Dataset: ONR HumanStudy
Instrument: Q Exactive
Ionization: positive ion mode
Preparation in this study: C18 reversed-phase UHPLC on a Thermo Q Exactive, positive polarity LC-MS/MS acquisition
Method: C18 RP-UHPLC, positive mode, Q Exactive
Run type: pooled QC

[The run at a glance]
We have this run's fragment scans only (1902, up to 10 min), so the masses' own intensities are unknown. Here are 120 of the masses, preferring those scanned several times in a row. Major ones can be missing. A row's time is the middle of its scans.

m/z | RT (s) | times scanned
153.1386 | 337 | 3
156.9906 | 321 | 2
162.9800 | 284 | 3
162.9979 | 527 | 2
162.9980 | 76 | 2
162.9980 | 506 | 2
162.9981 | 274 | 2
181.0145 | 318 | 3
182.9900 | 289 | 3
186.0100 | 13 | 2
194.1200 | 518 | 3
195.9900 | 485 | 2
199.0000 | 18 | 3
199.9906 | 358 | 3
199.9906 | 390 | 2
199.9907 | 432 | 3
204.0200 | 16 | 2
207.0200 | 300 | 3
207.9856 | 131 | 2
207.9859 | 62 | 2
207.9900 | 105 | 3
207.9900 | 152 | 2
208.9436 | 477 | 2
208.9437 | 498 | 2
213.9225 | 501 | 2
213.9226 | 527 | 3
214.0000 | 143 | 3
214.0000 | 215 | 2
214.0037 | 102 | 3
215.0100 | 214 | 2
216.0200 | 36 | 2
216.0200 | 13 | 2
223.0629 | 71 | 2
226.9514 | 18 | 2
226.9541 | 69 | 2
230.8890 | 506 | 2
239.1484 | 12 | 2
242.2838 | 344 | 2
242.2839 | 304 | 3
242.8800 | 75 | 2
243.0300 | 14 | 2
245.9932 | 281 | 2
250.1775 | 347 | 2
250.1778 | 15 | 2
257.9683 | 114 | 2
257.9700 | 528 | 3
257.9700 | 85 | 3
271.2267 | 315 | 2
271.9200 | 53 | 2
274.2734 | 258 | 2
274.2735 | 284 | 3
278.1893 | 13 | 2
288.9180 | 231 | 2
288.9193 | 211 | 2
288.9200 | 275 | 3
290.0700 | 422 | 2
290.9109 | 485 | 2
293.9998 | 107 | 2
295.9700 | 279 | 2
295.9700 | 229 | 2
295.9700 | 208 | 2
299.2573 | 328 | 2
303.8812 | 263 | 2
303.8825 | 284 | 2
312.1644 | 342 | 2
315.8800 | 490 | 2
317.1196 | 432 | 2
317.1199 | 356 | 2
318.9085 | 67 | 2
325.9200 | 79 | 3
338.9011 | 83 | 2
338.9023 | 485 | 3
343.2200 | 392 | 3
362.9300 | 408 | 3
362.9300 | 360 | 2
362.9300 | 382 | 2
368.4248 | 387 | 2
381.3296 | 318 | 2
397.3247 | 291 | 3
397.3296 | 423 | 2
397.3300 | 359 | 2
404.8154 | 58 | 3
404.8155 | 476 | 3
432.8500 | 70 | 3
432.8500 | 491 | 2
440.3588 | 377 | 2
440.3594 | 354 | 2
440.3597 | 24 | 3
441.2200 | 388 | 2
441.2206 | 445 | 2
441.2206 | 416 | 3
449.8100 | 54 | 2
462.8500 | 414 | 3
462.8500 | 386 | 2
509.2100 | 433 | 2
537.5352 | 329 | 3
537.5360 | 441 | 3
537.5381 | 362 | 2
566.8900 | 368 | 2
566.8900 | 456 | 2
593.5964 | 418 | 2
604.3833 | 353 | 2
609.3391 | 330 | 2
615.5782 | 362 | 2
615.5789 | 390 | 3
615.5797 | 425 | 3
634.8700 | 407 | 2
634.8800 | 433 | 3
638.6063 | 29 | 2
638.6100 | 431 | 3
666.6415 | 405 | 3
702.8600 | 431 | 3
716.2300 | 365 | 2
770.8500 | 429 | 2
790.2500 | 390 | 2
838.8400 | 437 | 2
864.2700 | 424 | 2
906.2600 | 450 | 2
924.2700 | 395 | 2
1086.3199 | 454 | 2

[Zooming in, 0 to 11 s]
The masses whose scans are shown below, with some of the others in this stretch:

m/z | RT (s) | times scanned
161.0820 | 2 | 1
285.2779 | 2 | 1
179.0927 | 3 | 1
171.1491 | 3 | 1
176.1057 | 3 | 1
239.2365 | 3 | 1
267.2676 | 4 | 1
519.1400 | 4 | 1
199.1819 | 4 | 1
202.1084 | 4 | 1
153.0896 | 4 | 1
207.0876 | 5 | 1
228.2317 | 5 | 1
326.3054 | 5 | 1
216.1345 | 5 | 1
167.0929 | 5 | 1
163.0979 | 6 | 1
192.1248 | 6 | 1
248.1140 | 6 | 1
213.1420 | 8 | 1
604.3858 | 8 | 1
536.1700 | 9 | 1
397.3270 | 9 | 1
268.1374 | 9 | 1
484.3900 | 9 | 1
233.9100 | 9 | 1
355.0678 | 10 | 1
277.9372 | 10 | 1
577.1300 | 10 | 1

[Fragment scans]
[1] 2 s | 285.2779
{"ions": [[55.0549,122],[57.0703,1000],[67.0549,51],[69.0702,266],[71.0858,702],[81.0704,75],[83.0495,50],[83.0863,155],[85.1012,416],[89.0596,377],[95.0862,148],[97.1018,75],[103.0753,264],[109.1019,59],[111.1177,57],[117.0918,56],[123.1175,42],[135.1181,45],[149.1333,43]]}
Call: [M+H]+ of C18H36O2; a weak lead is stearic acid, CCCCCCCCCCCCCCCCCC(=O)O or something close to it. Class: Fatty Acyls.
Peak formulas, by exact mass:
- 55.0549 C4H7+
- 57.0703 C4H9+
- 67.0549 C5H7+
- 69.0702 C5H9+
- 71.0858 C5H11+
- 81.0704 C6H9+
- 83.0495 C5H7O+
- 83.0863 C6H11+
- 85.1012 C6H13+
- 95.0862 C7H11+
- 97.1018 C7H13+
- 103.0753 C5H11O2+
- 109.1019 C8H13+
- 111.1177 C8H15+
- 117.0918 C6H13O2+
- 123.1175 C9H15+
- 149.1333 C11H17+

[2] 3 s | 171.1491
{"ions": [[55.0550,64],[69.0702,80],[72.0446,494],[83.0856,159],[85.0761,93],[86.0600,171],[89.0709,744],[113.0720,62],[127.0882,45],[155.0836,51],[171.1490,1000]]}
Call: Tentatively 3-Cyclohexyl-1,1-dimethylurea, CN(C)C(=O)NC1CCCCC1 (C9H18N2O, [M+H]+).
Peak formulas, by exact mass:
- 55.0550 C4H7+
- 69.0702 C5H9+
- 72.0446 C3H6NO+ loss of C6H13N
- 83.0856 C6H11+ loss of C3H8N2O
- 85.0761 C4H9N2+ loss of C5H10O
- 86.0600 C4H8NO+ loss of C5H11N
- 89.0709 C3H9N2O+ loss of C6H10
- 113.0720 C5H9N2O+ loss of C4H10
- 171.1490 precursor
Candidates for C9H18N2O [M+H]+, with the chance of each:
- 3-Cyclohexyl-1,1-dimethylurea, CN(C)C(=O)NC1CCCCC1 (63%)
- other (37%)

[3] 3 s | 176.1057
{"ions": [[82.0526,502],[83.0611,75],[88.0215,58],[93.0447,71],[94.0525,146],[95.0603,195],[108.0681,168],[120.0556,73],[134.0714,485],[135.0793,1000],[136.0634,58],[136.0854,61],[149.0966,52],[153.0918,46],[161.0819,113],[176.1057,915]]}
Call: Tentative composition C11H14NO+. A better scan would help confirm this.

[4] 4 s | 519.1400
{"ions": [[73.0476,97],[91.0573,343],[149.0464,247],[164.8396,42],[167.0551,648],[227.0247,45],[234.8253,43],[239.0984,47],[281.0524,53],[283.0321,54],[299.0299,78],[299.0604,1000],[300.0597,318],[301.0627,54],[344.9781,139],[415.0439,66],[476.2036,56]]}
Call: Reads as siloxane background ion.

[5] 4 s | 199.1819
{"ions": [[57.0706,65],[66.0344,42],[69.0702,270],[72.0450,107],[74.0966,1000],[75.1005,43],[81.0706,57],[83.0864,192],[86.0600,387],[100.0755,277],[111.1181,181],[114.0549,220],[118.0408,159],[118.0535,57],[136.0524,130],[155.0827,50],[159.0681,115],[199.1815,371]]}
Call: C11H23N2O+; most likely C11H22N2O as [M+H]+. No structure assigned. Class: Organic carbonic acids and derivatives.
Peak formulas, by exact mass:
- 57.0706 C4H9+
- 66.0344 C4H4N+
- 69.0702 C5H9+
- 72.0450 C3H6NO+
- 74.0966 C4H12N+
- 81.0706 C6H9+
- 83.0864 C6H11+
- 86.0600 C4H8NO+
- 100.0755 C5H10NO+ loss of C6H13N
- 199.1815 precursor
Candidates for C11H22N2O [M+H]+, with the chance of each:
- 3-cyclohexyl-1,1-diethylurea, CCN(CC)C(=O)NC1CCCCC1 (19%)
- other (81%)

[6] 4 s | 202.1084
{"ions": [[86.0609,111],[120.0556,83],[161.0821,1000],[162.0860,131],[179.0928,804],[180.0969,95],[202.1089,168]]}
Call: Ion formula C10H12N5+; adduct and structure open. A better scan would help confirm this.

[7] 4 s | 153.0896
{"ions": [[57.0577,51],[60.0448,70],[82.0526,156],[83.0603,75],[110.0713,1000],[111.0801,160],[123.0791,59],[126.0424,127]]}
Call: Reads as inorganic or metal-containing ion. A better scan would help confirm this.

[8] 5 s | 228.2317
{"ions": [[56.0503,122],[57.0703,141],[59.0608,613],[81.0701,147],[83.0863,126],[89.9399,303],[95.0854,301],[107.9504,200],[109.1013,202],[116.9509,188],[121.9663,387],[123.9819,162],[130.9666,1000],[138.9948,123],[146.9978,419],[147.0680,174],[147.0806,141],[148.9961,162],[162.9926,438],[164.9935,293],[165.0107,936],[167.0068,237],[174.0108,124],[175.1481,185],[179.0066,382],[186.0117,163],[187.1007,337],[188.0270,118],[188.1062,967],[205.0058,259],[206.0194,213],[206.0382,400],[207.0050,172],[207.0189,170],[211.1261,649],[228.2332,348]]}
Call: Ion formula C14H30NO+; adduct and structure open. A better scan would help confirm this. Much of the strong signal is not assigned to this ion.

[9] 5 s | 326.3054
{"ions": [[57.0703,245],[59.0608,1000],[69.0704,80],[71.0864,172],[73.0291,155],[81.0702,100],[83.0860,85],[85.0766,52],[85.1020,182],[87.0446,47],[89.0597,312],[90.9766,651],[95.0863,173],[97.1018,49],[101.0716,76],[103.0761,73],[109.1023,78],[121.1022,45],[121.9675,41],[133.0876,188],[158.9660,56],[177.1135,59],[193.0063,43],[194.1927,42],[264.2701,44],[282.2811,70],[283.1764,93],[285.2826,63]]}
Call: Ion formula C20H40NO2+; adduct and structure open.

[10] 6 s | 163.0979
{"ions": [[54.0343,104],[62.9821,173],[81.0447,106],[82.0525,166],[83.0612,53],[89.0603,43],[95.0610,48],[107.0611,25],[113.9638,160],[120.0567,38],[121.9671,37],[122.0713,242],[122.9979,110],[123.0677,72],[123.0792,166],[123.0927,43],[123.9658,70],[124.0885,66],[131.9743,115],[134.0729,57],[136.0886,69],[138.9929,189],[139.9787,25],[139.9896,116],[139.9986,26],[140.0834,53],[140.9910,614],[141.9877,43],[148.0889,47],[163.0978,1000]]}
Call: Tentative composition C8H11N4+.

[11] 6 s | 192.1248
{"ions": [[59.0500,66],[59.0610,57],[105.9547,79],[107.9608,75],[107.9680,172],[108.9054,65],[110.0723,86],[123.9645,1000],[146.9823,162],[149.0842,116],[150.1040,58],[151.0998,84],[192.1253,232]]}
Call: Ion formula C9H14N5+; adduct and structure open. A better scan would help confirm this. Much of the strong signal is not assigned to this ion.

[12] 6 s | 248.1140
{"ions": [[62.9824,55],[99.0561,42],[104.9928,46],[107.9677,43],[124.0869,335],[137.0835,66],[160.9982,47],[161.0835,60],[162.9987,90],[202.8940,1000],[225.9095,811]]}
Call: Ion formula C11H14N5O2+; adduct and structure open. This ion alone may not settle the call. Much of the strong signal is not assigned to this ion.

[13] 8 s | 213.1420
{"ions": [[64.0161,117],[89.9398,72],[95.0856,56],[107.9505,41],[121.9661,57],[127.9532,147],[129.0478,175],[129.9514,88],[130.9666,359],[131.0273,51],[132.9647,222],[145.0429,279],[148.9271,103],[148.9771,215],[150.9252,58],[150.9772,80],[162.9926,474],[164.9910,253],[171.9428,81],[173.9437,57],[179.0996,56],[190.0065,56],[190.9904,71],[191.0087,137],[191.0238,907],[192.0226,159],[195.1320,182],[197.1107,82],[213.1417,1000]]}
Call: Losses from the precursor: H2O to 195.1320.

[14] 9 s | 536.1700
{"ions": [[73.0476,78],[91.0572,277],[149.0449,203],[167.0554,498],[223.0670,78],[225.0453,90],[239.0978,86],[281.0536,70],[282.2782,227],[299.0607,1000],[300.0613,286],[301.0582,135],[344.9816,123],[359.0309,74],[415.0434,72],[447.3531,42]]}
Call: Reads as siloxane background ion.

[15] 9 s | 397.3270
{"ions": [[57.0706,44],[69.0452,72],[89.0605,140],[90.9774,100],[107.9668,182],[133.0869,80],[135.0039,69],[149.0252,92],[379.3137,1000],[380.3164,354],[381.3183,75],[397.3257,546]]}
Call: Unknown.

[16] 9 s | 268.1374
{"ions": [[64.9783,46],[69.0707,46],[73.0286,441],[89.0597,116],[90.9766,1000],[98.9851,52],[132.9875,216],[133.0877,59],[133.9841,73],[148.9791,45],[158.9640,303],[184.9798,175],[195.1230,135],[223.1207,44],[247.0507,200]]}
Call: Unknown.

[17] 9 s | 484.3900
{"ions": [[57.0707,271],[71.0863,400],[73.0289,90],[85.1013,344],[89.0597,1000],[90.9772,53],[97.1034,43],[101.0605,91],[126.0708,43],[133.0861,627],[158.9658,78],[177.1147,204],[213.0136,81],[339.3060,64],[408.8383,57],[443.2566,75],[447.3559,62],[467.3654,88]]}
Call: No confident match or formula.

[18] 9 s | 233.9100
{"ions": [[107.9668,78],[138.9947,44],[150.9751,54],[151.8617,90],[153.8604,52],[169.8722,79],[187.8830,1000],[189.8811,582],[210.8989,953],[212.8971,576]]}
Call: Reads as inorganic or metal-containing ion.

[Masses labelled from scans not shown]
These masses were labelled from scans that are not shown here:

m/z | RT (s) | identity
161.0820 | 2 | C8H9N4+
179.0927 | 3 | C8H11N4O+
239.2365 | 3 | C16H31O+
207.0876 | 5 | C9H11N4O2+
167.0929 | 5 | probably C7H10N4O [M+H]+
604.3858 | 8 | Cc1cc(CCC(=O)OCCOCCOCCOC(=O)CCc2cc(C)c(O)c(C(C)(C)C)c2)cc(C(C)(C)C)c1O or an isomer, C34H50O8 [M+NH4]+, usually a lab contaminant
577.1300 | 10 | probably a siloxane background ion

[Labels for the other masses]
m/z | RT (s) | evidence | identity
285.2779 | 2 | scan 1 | tentatively stearic acid or an isomer, C18H36O2 [M+H]+
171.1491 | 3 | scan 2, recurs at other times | tentatively 3-Cyclohexyl-1,1-dimethylurea, C9H18N2O [M+H]+ (perhaps background, or a peak's tail)
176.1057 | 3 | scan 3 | tentatively C11H14NO+
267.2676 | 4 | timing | probably [M+H-H2O]+ of the molecule that gives 285.2779 (tentatively stearic acid or an isomer)
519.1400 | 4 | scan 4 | probably a siloxane background ion
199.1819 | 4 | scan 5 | probably C11H22N2O [M+H]+
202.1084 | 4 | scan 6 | probably C10H12N5+
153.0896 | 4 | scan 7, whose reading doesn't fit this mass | no label
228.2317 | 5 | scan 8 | probably C14H30NO+ (the spectrum may be mixed)
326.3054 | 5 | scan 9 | probably C20H40NO2+
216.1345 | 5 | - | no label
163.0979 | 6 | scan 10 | tentatively C8H11N4+
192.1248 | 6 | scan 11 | probably C9H14N5+ (the spectrum may be mixed)
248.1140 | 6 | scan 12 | probably C11H14N5O2+ (the spectrum may be mixed)
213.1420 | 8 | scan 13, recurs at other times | no label (perhaps background, or a peak's tail)
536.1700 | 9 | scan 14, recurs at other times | probably a siloxane background ion (perhaps background, or a peak's tail)
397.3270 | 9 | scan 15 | no label
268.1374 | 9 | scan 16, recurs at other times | no label (perhaps background, or a peak's tail)
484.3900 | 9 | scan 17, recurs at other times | no label (perhaps background, or a peak's tail)
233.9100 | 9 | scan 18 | probably an inorganic or metal-containing ion
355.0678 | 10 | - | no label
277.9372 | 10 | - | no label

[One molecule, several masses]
- At 2 s, 2 masses probably come from one molecule, tentatively stearic acid or an isomer (C18H36O2): 285.2779 [M+H]+ and 267.2676 [M+H-H2O]+.